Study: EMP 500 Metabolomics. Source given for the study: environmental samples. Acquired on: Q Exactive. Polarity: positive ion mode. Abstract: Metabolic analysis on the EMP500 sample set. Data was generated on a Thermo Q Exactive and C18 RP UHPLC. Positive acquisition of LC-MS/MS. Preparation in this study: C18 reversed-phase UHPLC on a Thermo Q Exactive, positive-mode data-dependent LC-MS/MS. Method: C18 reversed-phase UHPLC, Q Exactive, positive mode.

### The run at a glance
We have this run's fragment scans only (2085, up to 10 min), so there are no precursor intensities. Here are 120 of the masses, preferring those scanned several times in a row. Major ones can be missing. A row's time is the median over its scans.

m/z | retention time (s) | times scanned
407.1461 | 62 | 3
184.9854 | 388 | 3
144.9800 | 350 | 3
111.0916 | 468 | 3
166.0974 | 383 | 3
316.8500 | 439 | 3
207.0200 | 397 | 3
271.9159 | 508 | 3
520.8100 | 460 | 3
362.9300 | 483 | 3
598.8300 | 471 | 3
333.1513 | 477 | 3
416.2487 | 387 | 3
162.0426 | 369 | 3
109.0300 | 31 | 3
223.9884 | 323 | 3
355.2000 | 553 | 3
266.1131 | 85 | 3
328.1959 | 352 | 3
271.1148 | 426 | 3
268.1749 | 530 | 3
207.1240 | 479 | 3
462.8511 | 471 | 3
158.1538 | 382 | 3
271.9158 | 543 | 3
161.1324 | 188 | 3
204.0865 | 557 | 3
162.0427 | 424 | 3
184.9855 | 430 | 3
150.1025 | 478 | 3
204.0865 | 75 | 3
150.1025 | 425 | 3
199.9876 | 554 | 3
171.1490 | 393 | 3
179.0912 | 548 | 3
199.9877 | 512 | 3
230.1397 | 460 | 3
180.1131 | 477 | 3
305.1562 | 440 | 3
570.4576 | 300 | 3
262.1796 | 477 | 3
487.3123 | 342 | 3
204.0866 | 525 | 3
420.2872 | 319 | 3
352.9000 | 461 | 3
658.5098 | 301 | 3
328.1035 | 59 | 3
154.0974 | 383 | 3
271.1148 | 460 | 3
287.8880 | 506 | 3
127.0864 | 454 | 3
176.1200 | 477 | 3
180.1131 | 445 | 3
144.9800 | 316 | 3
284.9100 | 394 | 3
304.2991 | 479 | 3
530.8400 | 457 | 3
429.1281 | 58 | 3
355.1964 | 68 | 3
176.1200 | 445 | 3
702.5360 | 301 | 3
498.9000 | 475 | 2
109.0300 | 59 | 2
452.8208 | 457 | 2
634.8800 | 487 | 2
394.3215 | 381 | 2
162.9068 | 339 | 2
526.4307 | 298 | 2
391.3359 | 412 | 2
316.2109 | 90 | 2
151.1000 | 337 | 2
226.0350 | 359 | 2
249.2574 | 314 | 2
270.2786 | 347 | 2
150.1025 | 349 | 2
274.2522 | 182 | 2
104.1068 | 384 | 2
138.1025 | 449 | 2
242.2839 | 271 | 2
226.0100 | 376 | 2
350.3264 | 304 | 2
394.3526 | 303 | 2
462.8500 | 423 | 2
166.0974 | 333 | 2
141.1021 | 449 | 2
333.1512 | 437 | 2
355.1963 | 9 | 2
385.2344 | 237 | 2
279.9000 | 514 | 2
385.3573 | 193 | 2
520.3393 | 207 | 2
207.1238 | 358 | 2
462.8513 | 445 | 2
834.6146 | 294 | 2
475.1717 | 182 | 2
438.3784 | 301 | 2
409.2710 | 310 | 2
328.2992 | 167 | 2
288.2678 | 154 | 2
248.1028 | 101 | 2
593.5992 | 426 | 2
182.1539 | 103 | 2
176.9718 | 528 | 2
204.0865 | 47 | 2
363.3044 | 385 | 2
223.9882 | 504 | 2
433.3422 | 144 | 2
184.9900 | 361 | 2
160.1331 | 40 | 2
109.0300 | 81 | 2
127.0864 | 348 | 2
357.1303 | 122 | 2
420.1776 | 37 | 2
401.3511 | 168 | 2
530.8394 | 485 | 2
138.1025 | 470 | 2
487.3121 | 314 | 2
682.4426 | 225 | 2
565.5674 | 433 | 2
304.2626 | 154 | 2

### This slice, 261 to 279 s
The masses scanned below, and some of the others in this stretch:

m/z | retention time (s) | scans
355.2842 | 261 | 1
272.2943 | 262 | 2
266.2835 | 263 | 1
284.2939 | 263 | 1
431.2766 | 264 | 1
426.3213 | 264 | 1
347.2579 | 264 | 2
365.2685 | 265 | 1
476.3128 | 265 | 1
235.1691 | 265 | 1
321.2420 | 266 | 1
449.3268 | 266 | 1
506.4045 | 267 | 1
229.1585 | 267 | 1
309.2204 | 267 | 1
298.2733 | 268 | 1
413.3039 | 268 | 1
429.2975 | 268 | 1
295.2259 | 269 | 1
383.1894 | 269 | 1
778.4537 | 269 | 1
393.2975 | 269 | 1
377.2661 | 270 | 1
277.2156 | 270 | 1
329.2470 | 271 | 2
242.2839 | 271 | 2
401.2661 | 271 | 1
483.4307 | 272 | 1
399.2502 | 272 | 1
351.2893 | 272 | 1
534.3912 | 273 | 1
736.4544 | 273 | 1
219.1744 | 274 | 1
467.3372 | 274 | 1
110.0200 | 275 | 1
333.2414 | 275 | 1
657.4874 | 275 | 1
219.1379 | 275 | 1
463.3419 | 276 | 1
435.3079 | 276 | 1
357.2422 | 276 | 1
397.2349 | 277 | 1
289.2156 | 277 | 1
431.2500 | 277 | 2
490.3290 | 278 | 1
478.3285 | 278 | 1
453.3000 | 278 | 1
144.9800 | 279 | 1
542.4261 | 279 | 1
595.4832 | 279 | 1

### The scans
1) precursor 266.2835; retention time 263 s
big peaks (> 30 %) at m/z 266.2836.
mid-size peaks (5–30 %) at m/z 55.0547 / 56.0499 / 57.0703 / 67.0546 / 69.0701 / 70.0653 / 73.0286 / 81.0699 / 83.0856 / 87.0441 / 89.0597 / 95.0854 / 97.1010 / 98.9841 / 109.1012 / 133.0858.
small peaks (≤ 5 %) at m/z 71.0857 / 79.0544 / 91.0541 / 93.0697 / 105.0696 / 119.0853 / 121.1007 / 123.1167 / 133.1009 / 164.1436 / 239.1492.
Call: The ion is C18H36N+.
Assigned peaks:
- 55.0547 C4H7+
- 56.0499 C3H6N+
- 57.0703 C4H9+
- 67.0546 C5H7+
- 69.0701 C5H9+
- 70.0653 C4H8N+
- 71.0857 C5H11+
- 79.0544 C6H7+
- 81.0699 C6H9+
- 83.0856 C6H11+
- 93.0697 C7H9+
- 95.0854 C7H11+
- 97.1010 C7H13+
- 109.1012 C8H13+
- 121.1007 C9H13+
- 123.1167 C9H15+
- 266.2836 C18H36N+ (precursor)

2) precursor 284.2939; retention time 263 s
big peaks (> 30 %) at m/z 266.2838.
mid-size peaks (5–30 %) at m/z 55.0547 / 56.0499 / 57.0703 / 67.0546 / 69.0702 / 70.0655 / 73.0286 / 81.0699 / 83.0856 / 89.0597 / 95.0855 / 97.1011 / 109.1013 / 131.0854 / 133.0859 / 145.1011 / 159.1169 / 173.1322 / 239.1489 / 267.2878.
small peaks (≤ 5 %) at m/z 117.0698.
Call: Ion C18H38NO+, likely [M+H]+ of C18H37NO; structure open.
Assigned peaks:
- 55.0547 C4H7+
- 56.0499 C3H6N+
- 57.0703 C4H9+
- 67.0546 C5H7+
- 69.0702 C5H9+
- 70.0655 C4H8N+
- 81.0699 C6H9+
- 83.0856 C6H11+
- 95.0855 C7H11+
- 97.1011 C7H13+
- 109.1013 C8H13+
- 266.2838 C18H36N+ loss of H2O

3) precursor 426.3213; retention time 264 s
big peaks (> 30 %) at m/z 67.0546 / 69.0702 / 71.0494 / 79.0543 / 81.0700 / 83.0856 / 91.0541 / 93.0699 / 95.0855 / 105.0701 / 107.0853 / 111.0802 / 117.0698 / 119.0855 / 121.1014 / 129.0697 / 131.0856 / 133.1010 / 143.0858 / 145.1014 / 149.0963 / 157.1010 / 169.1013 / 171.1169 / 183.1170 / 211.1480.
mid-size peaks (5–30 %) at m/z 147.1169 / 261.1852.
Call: Ion C24H44NO5+, likely [M+NH4]+ of C24H40O5; structure open.
Assigned peaks:
- 67.0546 C5H7+
- 69.0702 C5H9+
- 71.0494 C4H7O+
- 79.0543 C6H7+
- 81.0700 C6H9+
- 83.0856 C6H11+
- 91.0541 C7H7+
- 93.0699 C7H9+
- 95.0855 C7H11+
- 105.0701 C8H9+
- 107.0853 C8H11+
- 111.0802 C7H11O+
- 117.0698 C9H9+
- 119.0855 C9H11+
- 121.1014 C9H13+
- 129.0697 C10H9+
- 131.0856 C10H11+
- 133.1010 C10H13+
- 143.0858 C11H11+
- 145.1014 C11H13+
- 147.1169 C11H15+
- 149.0963 C10H13O+
- 157.1010 C12H13+
- 169.1013 C13H13+
- 171.1169 C13H15+
- 183.1170 C14H15+
- 211.1480 C16H19+

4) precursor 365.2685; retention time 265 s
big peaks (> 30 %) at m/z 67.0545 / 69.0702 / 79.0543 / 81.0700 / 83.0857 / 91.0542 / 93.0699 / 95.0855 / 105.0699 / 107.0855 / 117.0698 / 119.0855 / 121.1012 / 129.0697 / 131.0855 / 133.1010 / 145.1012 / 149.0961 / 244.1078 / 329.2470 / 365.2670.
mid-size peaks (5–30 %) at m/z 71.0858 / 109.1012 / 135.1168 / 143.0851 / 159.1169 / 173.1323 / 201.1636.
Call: The ion is C22H37O4+.
Assigned peaks:
- 67.0545 C5H7+
- 69.0702 C5H9+
- 71.0858 C5H11+
- 79.0543 C6H7+
- 81.0700 C6H9+
- 83.0857 C6H11+
- 91.0542 C7H7+
- 93.0699 C7H9+
- 95.0855 C7H11+
- 105.0699 C8H9+
- 107.0855 C8H11+
- 109.1012 C8H13+
- 117.0698 C9H9+
- 119.0855 C9H11+
- 121.1012 C9H13+
- 129.0697 C10H9+
- 131.0855 C10H11+
- 133.1010 C10H13+
- 135.1168 C10H15+
- 143.0851 C11H11+
- 145.1012 C11H13+
- 149.0961 C10H13O+
- 159.1169 C12H15+
- 173.1323 C13H17+
- 201.1636 C15H21+
- 329.2470 C22H33O2+ loss of 2 H2O
- 365.2670 C22H37O4+ (precursor)

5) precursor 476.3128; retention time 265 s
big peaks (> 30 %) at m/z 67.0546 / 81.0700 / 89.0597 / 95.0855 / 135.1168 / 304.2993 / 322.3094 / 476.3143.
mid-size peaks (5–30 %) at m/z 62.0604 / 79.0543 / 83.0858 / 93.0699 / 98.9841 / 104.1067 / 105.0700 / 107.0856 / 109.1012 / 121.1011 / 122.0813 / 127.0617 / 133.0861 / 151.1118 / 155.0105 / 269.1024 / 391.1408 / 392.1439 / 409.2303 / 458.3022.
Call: Ion C24H47NO6P+, likely [M+H]+ of C24H46NO6P; structure open.
Assigned peaks:
- 62.0604 C2H8NO+
- 67.0546 C5H7+
- 79.0543 C6H7+
- 81.0700 C6H9+
- 83.0858 C6H11+
- 93.0699 C7H9+
- 95.0855 C7H11+
- 98.9841 H4O4P+
- 104.1067 C5H14NO+
- 105.0700 C8H9+
- 107.0856 C8H11+
- 109.1012 C8H13+
- 121.1011 C9H13+
- 122.0813 C4H12NO3+
- 135.1168 C10H15+
- 151.1118 C10H15O+
- 155.0105 C3H8O5P+
- 304.2993 C21H38N+
- 322.3094 C21H40NO+
- 458.3022 C24H45NO5P+ loss of H2O
- 476.3143 C24H47NO6P+ (precursor)

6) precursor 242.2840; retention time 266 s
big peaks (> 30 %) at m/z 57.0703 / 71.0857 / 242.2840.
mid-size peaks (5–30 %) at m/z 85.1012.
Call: The ion is C16H36N+. Likely class: Organonitrogen compounds.
Assigned peaks:
- 57.0703 C4H9+
- 71.0857 C5H11+
- 85.1012 C6H13+
- 242.2840 C16H36N+ (precursor)

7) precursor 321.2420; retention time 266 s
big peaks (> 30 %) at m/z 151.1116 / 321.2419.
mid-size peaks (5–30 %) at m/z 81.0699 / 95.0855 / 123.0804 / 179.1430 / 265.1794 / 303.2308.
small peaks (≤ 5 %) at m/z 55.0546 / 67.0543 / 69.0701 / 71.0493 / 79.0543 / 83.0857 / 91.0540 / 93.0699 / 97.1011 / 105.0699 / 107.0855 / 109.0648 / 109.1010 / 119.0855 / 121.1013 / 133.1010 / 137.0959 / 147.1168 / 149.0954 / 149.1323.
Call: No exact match. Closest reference: FA 18:4 ([M+H]+ 277.2162), shifted by +44.0262 (+C2H4O). That gives C20H32O3 ([M+H]+). The link is tentative.
Assigned peaks:
- 55.0546 C4H7+
- 67.0543 C5H7+
- 69.0701 C5H9+
- 71.0493 C4H7O+
- 79.0543 C6H7+
- 81.0699 C6H9+
- 83.0857 C6H11+
- 91.0540 C7H7+
- 93.0699 C7H9+
- 95.0855 C7H11+
- 97.1011 C7H13+
- 105.0699 C8H9+
- 107.0855 C8H11+
- 109.0648 C7H9O+
- 109.1010 C8H13+
- 119.0855 C9H11+
- 121.1013 C9H13+
- 123.0804 C8H11O+
- 133.1010 C10H13+
- 137.0959 C9H13O+
- 147.1168 C11H15+
- 149.0954 C10H13O+
- 149.1323 C11H17+
- 151.1116 C10H15O+
- 179.1430 C12H19O+
- 265.1794 C16H25O3+ loss of C4H8
- 303.2308 C20H31O2+ loss of H2O
- 321.2419 C20H33O3+ (precursor)

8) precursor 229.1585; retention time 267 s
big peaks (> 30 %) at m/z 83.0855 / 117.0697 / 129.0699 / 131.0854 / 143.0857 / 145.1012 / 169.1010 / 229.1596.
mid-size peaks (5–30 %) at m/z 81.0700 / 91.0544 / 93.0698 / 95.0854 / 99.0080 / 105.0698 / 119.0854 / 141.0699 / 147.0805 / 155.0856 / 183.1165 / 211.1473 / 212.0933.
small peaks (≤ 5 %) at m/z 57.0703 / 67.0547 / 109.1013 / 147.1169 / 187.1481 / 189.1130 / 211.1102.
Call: The ion is C16H21O+.
Assigned peaks:
- 57.0703 C4H9+
- 67.0547 C5H7+
- 81.0700 C6H9+
- 83.0855 C6H11+
- 91.0544 C7H7+
- 93.0698 C7H9+
- 95.0854 C7H11+
- 105.0698 C8H9+
- 109.1013 C8H13+
- 117.0697 C9H9+
- 119.0854 C9H11+
- 129.0699 C10H9+
- 131.0854 C10H11+ loss of C6H10O
- 141.0699 C11H9+ loss of C5H12O
- 143.0857 C11H11+ loss of C5H10O
- 145.1012 C11H13+ loss of C5H8O
- 147.0805 C10H11O+ loss of C6H10
- 147.1169 C11H15+ loss of C5H6O
- 155.0856 C12H11+ loss of C4H10O
- 169.1010 C13H13+ loss of C3H8O
- 183.1165 C14H15+ loss of C2H6O
- 187.1481 C14H19+ loss of C2H2O
- 211.1473 C16H19+ loss of H2O
- 229.1596 C16H21O+ (precursor)

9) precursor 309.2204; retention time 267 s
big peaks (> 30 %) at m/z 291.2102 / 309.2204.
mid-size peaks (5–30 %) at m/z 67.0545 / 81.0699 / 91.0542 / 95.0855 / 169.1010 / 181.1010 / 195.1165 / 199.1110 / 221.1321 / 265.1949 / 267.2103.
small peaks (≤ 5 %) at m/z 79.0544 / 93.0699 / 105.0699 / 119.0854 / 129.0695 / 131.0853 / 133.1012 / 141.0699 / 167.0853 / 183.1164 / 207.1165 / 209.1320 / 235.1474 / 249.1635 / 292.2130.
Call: The ion is C22H29O+.
Assigned peaks:
- 67.0545 C5H7+
- 79.0544 C6H7+
- 81.0699 C6H9+
- 91.0542 C7H7+
- 93.0699 C7H9+
- 95.0855 C7H11+
- 105.0699 C8H9+
- 119.0854 C9H11+
- 129.0695 C10H9+
- 131.0853 C10H11+
- 133.1012 C10H13+
- 141.0699 C11H9+
- 167.0853 C13H11+
- 169.1010 C13H13+
- 181.1010 C14H13+
- 183.1164 C14H15+
- 195.1165 C15H15+
- 199.1110 C14H15O+
- 207.1165 C16H15+
- 209.1320 C16H17+
- 221.1321 C17H17+ loss of C5H12O
- 235.1474 C18H19+ loss of C4H10O
- 249.1635 C19H21+ loss of C3H8O
- 265.1949 C20H25+ loss of C2H4O
- 267.2103 C20H27+ loss of C2H2O
- 291.2102 C22H27+ loss of H2O
- 309.2204 C22H29O+ (precursor)

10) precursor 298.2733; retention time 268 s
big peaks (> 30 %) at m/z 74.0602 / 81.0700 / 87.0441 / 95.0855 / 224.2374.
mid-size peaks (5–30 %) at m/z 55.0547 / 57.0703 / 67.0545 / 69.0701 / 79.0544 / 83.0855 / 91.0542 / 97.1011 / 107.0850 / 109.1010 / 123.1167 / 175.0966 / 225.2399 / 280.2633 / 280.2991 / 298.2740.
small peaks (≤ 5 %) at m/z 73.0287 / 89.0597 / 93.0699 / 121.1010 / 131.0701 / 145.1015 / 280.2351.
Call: The ion is C18H36NO2+.
Assigned peaks:
- 55.0547 C4H7+
- 57.0703 C4H9+
- 67.0545 C5H7+
- 69.0701 C5H9+
- 73.0287 C3H5O2+
- 74.0602 C3H8NO+
- 79.0544 C6H7+
- 81.0700 C6H9+
- 83.0855 C6H11+
- 87.0441 C4H7O2+
- 91.0542 C7H7+
- 95.0855 C7H11+
- 97.1011 C7H13+
- 107.0850 C8H11+
- 109.1010 C8H13+
- 123.1167 C9H15+
- 224.2374 C15H30N+ loss of C3H6O2
- 280.2633 C18H34NO+ loss of H2O
- 298.2740 C18H36NO2+ (precursor)

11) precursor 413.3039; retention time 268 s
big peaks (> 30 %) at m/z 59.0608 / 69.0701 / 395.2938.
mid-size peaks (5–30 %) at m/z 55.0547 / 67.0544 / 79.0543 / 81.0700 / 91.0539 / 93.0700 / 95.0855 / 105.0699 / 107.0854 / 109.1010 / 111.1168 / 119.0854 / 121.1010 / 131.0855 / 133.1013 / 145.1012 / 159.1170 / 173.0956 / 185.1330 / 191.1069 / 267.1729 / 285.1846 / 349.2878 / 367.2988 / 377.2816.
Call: The ion is C27H41O3+.
Assigned peaks:
- 55.0547 C4H7+
- 67.0544 C5H7+
- 69.0701 C5H9+
- 79.0543 C6H7+
- 81.0700 C6H9+
- 91.0539 C7H7+
- 93.0700 C7H9+
- 95.0855 C7H11+
- 105.0699 C8H9+
- 107.0854 C8H11+
- 109.1010 C8H13+
- 111.1168 C8H15+
- 119.0854 C9H11+
- 121.1010 C9H13+
- 131.0855 C10H11+
- 133.1013 C10H13+
- 145.1012 C11H13+
- 159.1170 C12H15+
- 173.0956 C12H13O+
- 185.1330 C14H17+
- 191.1069 C12H15O2+
- 267.1729 C19H23O+
- 285.1846 C19H25O2+
- 349.2878 C26H37+ loss of CH2O2 + H2O
- 367.2988 C26H39O+ loss of CH2O2
- 395.2938 C27H39O2+ loss of H2O

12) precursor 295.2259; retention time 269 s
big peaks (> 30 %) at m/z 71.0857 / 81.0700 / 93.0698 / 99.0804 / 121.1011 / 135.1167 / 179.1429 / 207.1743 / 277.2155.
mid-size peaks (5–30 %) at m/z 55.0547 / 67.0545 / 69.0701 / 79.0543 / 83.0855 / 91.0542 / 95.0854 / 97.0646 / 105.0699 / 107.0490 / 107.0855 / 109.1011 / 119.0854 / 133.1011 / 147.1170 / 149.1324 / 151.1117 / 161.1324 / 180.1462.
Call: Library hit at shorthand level: FA 18:3;O | C18H30O3 | [M+H]+.
Assigned peaks:
- 55.0547 C4H7+
- 67.0545 C5H7+
- 69.0701 C5H9+
- 71.0857 C5H11+
- 79.0543 C6H7+
- 81.0700 C6H9+
- 83.0855 C6H11+
- 91.0542 C7H7+
- 93.0698 C7H9+
- 95.0854 C7H11+
- 97.0646 C6H9O+
- 99.0804 C6H11O+
- 105.0699 C8H9+
- 107.0490 C7H7O+
- 107.0855 C8H11+
- 109.1011 C8H13+
- 119.0854 C9H11+
- 121.1011 C9H13+
- 133.1011 C10H13+
- 135.1167 C10H15+
- 147.1170 C11H15+
- 149.1324 C11H17+
- 151.1117 C10H15O+
- 161.1324 C12H17+
- 179.1429 C12H19O+
- 277.2155 C18H29O2+ loss of H2O

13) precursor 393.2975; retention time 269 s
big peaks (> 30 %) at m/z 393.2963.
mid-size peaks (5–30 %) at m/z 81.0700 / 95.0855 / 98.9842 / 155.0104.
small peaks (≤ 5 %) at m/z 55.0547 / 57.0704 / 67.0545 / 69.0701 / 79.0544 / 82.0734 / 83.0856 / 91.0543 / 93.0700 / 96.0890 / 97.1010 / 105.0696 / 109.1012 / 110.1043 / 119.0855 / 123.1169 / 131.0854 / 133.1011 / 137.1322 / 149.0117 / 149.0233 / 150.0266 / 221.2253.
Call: By mass alone: 137.1322 C10H17+, 133.1011 C10H13+, 131.0854 C10H11+, 123.1169 C9H15+, 119.0855 C9H11+, 109.1012 C8H13+, 105.0696 C8H9+, 97.1010 C7H13+, 95.0855 C7H11+, 93.0700 C7H9+, 91.0543 C7H7+, 83.0856 C6H11+, 81.0700 C6H9+, 79.0544 C6H7+, 69.0701 C5H9+, 67.0545 C5H7+, 57.0704 C4H9+, 55.0547 C4H7+. No confident formula. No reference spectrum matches.

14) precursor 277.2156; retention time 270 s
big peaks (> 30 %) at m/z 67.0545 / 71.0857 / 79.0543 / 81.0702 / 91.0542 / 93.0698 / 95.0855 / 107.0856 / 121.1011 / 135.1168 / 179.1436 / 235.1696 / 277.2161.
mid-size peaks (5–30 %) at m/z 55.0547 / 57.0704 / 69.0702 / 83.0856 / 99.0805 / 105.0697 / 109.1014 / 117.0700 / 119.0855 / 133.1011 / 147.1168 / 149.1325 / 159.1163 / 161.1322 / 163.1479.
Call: Comes out with scan 12, and the two masses fit one molecule, C18H30O3, as [M+H]+ there and [M+H-H2O]+ here. The ion is then C18H29O2+.
Assigned peaks:
- 55.0547 C4H7+
- 57.0704 C4H9+
- 67.0545 C5H7+
- 69.0702 C5H9+
- 71.0857 C5H11+
- 79.0543 C6H7+
- 81.0702 C6H9+
- 83.0856 C6H11+
- 91.0542 C7H7+
- 93.0698 C7H9+
- 95.0855 C7H11+
- 99.0805 C6H11O+
- 105.0697 C8H9+
- 107.0856 C8H11+
- 109.1014 C8H13+
- 117.0700 C9H9+
- 119.0855 C9H11+
- 121.1011 C9H13+
- 133.1011 C10H13+
- 135.1168 C10H15+
- 147.1168 C11H15+
- 149.1325 C11H17+
- 159.1163 C12H15+
- 161.1322 C12H17+
- 163.1479 C12H19+
- 179.1436 C12H19O+ loss of C6H10O
- 235.1696 C15H23O2+ loss of C3H6
- 277.2161 C18H29O2+ (precursor)

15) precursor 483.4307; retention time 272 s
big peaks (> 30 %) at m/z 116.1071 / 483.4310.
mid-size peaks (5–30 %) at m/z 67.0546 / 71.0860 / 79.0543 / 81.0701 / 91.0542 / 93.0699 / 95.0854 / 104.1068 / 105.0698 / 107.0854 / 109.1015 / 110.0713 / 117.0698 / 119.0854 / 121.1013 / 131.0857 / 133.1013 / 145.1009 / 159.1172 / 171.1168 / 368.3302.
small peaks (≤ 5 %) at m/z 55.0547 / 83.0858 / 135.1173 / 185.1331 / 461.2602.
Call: Formula candidates: C32H55N2O+, score 0.72. Top candidate: [M+H]+ of C32H54N2O. If C32H55N2O+: assigned ions: 368.3302 C26H42N+, 185.1331 C14H17+, 171.1168 C13H15+, 159.1172 C12H15+, 145.1009 C11H13+, 135.1173 C10H15+, 133.1013 C10H13+, 131.0857 C10H11+, 121.1013 C9H13+, 119.0854 C9H11+, 117.0698 C9H9+, 116.1071 C6H14NO+, 109.1015 C8H13+, 107.0854 C8H11+, 105.0698 C8H9+, 104.1068 C5H14NO+, 95.0854 C7H11+, 93.0699 C7H9+, 91.0542 C7H7+, 83.0858 C6H11+, 81.0701 C6H9+, 79.0543 C6H7+, 71.0860 C5H11+, 67.0546 C5H7+, 55.0547 C4H7+. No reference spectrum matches.

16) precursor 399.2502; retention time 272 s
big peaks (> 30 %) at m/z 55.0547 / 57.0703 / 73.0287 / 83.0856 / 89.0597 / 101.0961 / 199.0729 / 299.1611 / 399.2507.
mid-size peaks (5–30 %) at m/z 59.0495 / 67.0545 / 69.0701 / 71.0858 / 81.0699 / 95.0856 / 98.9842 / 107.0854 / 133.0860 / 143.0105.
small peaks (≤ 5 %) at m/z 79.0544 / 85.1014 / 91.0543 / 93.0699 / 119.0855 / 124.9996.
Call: Tri(butoxyethyl)phosphate, CCCCOCCOP(=O)(OCCOCCCC)OCCOCCCC; C18H39O7P, [M+H]+. No standard was run.
Assigned peaks:
- 55.0547 C4H7+
- 57.0703 C4H9+ from *CCCC
- 59.0495 C3H7O+
- 67.0545 C5H7+
- 69.0701 C5H9+
- 71.0858 C5H11+
- 73.0287 C3H5O2+
- 79.0544 C6H7+
- 81.0699 C6H9+
- 83.0856 C6H11+
- 89.0597 C4H9O2+
- 91.0543 C7H7+
- 93.0699 C7H9+
- 95.0856 C7H11+
- 98.9842 H4O4P+
- 101.0961 C6H13O+ from *CCOCCCC
- 107.0854 C8H11+
- 119.0855 C9H11+
- 124.9996 C2H6O4P+
- 133.0860 C6H13O3+
- 143.0105 C2H8O5P+
- 199.0729 C6H16O5P+
- 299.1611 C12H28O6P+ from *OP(=O)(OCCOCCCC)OCCOCCCC
- 399.2507 C18H40O7P+ (precursor)
Possible structures for C18H39O7P [M+H]+ (probability):
- Tri(butoxyethyl)phosphate, CCCCOCCOP(=O)(OCCOCCCC)OCCOCCCC (93%)
- something else (7%)

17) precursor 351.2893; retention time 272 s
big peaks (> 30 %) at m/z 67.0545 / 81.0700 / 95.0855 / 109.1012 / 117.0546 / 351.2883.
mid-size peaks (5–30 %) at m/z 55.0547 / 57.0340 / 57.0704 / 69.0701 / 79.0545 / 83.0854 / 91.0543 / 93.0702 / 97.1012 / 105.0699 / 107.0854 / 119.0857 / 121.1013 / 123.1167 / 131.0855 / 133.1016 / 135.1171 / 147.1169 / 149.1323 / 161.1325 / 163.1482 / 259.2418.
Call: The ion is C22H39O3+.
Assigned peaks:
- 55.0547 C4H7+
- 57.0340 C3H5O+
- 57.0704 C4H9+
- 67.0545 C5H7+
- 69.0701 C5H9+
- 79.0545 C6H7+
- 81.0700 C6H9+
- 83.0854 C6H11+
- 91.0543 C7H7+
- 93.0702 C7H9+
- 95.0855 C7H11+
- 97.1012 C7H13+
- 105.0699 C8H9+
- 107.0854 C8H11+
- 109.1012 C8H13+
- 117.0546 C5H9O3+
- 119.0857 C9H11+
- 121.1013 C9H13+
- 123.1167 C9H15+
- 131.0855 C10H11+
- 133.1016 C10H13+
- 135.1171 C10H15+
- 147.1169 C11H15+
- 149.1323 C11H17+
- 161.1325 C12H17+
- 163.1482 C12H19+
- 259.2418 C19H31+ loss of C3H8O3
- 351.2883 C22H39O3+ (precursor)

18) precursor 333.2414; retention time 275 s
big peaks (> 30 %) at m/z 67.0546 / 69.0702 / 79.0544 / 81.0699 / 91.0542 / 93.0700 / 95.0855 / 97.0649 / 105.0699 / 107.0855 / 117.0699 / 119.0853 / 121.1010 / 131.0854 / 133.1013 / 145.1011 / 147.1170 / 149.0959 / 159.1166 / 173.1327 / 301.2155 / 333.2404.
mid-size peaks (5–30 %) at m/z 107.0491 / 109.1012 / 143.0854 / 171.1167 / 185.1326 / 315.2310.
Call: The ion is C21H33O3+. May be an in-source fragment.
Assigned peaks:
- 67.0546 C5H7+
- 69.0702 C5H9+
- 79.0544 C6H7+
- 81.0699 C6H9+
- 91.0542 C7H7+
- 93.0700 C7H9+
- 95.0855 C7H11+
- 97.0649 C6H9O+
- 105.0699 C8H9+
- 107.0491 C7H7O+
- 107.0855 C8H11+
- 109.1012 C8H13+
- 117.0699 C9H9+
- 119.0853 C9H11+
- 121.1010 C9H13+
- 131.0854 C10H11+
- 133.1013 C10H13+
- 143.0854 C11H11+
- 145.1011 C11H13+
- 147.1170 C11H15+
- 149.0959 C10H13O+
- 159.1166 C12H15+
- 171.1167 C13H15+
- 173.1327 C13H17+
- 185.1326 C14H17+
- 301.2155 C20H29O2+ loss of CH4O
- 315.2310 C21H31O2+ loss of H2O
- 333.2404 C21H33O3+ (precursor)

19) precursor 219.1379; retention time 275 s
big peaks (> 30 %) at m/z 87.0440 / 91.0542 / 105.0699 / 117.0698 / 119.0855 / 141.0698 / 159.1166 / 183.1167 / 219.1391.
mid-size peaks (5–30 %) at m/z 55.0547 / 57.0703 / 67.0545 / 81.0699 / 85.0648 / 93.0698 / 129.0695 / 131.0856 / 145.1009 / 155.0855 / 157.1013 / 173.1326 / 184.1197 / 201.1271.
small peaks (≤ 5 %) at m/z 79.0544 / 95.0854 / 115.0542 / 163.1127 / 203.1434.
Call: The ion is C14H19O2+.
Assigned peaks:
- 55.0547 C4H7+
- 57.0703 C4H9+
- 67.0545 C5H7+
- 81.0699 C6H9+
- 85.0648 C5H9O+
- 87.0440 C4H7O2+
- 91.0542 C7H7+
- 93.0698 C7H9+
- 105.0699 C8H9+
- 117.0698 C9H9+
- 119.0855 C9H11+
- 129.0695 C10H9+ loss of C4H10O2
- 131.0856 C10H11+ loss of C4H8O2
- 141.0698 C11H9+
- 145.1009 C11H13+ loss of C3H6O2
- 155.0855 C12H11+
- 157.1013 C12H13+ loss of C2H6O2
- 159.1166 C12H15+ loss of C2H4O2
- 173.1326 C13H17+ loss of CH2O2
- 183.1167 C14H15+ loss of 2 H2O
- 201.1271 C14H17O+ loss of H2O
- 219.1391 C14H19O2+ (precursor)

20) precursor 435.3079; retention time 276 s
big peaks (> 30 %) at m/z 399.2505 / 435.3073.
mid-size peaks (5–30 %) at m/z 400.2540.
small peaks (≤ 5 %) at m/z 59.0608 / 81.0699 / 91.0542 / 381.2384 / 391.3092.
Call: By mass alone: 81.0699 C6H9+, 59.0608 C2H7N2+. No confident formula. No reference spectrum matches.

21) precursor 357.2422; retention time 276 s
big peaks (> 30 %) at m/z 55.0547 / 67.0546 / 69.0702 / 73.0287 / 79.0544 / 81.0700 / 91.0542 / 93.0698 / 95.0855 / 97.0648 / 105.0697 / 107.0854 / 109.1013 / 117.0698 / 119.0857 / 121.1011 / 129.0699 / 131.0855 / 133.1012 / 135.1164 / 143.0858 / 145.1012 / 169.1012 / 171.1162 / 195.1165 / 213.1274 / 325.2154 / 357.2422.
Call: The ion is C23H33O3+.
Assigned peaks:
- 55.0547 C4H7+
- 67.0546 C5H7+
- 69.0702 C5H9+
- 73.0287 C3H5O2+
- 79.0544 C6H7+
- 81.0700 C6H9+
- 91.0542 C7H7+
- 93.0698 C7H9+
- 95.0855 C7H11+
- 97.0648 C6H9O+
- 105.0697 C8H9+
- 107.0854 C8H11+
- 109.1013 C8H13+
- 117.0698 C9H9+
- 119.0857 C9H11+
- 121.1011 C9H13+
- 129.0699 C10H9+
- 131.0855 C10H11+
- 133.1012 C10H13+
- 135.1164 C10H15+
- 143.0858 C11H11+
- 145.1012 C11H13+
- 169.1012 C13H13+
- 171.1162 C13H15+
- 195.1165 C15H15+
- 213.1274 C15H17O+
- 325.2154 C22H29O2+ loss of CH4O
- 357.2422 C23H33O3+ (precursor)

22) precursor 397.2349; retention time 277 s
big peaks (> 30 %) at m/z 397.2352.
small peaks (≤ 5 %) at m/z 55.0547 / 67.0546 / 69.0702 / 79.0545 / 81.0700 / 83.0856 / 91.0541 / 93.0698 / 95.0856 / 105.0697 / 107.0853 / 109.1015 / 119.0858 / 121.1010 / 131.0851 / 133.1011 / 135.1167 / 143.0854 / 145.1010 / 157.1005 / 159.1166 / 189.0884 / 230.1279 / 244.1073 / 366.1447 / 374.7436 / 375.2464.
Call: Ion C23H34NaO4+, likely [M+Na]+ of C23H34O4; structure open.
Assigned peaks:
- 55.0547 C4H7+
- 67.0546 C5H7+
- 69.0702 C5H9+
- 79.0545 C6H7+
- 81.0700 C6H9+
- 83.0856 C6H11+
- 91.0541 C7H7+
- 93.0698 C7H9+
- 95.0856 C7H11+
- 105.0697 C8H9+
- 107.0853 C8H11+
- 109.1015 C8H13+
- 119.0858 C9H11+
- 121.1010 C9H13+
- 131.0851 C10H11+
- 133.1011 C10H13+
- 135.1167 C10H15+
- 143.0854 C11H11+
- 145.1010 C11H13+
- 157.1005 C12H13+
- 159.1166 C12H15+
- 189.0884 C10H14NaO2+
- 230.1279 C13H19NaO2+•
- 244.1073 C13H17NaO3+•
- 397.2352 C23H34NaO4+ (precursor)

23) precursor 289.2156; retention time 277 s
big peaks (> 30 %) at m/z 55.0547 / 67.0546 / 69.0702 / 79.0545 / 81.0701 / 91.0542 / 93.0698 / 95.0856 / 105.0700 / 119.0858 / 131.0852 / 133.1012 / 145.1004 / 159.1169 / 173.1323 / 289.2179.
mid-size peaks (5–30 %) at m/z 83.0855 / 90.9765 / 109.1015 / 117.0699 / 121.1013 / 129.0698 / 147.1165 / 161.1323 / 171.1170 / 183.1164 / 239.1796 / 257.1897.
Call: The ion is C19H29O2+.
Assigned peaks:
- 55.0547 C4H7+
- 67.0546 C5H7+
- 69.0702 C5H9+
- 79.0545 C6H7+
- 81.0701 C6H9+
- 83.0855 C6H11+
- 91.0542 C7H7+
- 93.0698 C7H9+
- 95.0856 C7H11+
- 105.0700 C8H9+
- 109.1015 C8H13+
- 117.0699 C9H9+
- 119.0858 C9H11+
- 121.1013 C9H13+
- 129.0698 C10H9+
- 131.0852 C10H11+
- 133.1012 C10H13+
- 145.1004 C11H13+
- 147.1165 C11H15+
- 159.1169 C12H15+
- 161.1323 C12H17+
- 171.1170 C13H15+
- 173.1323 C13H17+
- 239.1796 C18H23+
- 257.1897 C18H25O+ loss of CH4O
- 289.2179 C19H29O2+ (precursor)

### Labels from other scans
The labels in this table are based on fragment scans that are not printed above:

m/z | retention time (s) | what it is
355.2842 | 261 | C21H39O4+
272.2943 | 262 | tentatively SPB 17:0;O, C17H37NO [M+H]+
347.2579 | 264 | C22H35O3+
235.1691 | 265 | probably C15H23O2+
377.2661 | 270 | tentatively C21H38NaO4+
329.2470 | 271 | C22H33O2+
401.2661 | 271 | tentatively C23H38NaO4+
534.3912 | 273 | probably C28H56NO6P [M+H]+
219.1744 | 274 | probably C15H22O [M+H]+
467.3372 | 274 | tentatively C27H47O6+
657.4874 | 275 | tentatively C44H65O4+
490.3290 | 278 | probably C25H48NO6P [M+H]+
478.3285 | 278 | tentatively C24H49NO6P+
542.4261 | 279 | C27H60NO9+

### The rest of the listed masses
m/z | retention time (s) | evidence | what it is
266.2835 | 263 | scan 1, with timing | probably [M+H-H2O]+ of the molecule that gives 284.2939 (C18H37NO)
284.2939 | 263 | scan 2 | probably C18H37NO [M+H]+
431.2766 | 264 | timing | probably [M+Na]+ of the molecule that gives 426.3213 (C24H40O5)
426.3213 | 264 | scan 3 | probably C24H40O5 [M+NH4]+
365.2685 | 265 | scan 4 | C22H37O4+
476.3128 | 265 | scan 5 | probably C24H46NO6P [M+H]+
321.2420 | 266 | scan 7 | probably C20H32O3 [M+H]+
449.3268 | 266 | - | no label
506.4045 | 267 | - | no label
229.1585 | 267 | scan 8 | C16H21O+
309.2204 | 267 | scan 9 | C22H29O+
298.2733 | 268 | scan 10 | C18H36NO2+
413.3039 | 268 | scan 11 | C27H41O3+
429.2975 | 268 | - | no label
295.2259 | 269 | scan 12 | putatively FA 18:3;O, C18H30O3 [M+H]+
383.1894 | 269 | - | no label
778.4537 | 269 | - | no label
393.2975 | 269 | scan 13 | no label
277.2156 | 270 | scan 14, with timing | probably [M+H-H2O]+ of the molecule that gives 295.2259 (putatively FA 18:3;O)
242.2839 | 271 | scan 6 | C16H36N+
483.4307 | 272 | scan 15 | no label
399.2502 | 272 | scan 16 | Tri(butoxyethyl)phosphate, C18H39O7P [M+H]+, usually a lab contaminant
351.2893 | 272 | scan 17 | C22H39O3+
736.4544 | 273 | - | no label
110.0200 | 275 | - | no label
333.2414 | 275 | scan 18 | C21H33O3+
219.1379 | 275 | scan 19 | C14H19O2+
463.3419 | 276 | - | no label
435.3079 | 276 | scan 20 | no label
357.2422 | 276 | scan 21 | C23H33O3+
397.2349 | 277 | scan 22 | probably C23H34O4 [M+Na]+
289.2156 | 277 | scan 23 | C19H29O2+
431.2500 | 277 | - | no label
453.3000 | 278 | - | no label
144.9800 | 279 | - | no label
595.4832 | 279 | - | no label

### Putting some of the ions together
- At 263 s, 2 masses probably come from one molecule, C18H37NO: 284.2939 [M+H]+ and 266.2835 [M+H-H2O]+.
- At 264 s, 2 masses probably come from one molecule, C24H40O5: 426.3213 [M+NH4]+ and 431.2766 [M+Na]+.
- At 269 s, 2 masses probably come from one molecule, putatively FA 18:3;O (C18H30O3): 295.2259 [M+H]+ and 277.2156 [M+H-H2O]+.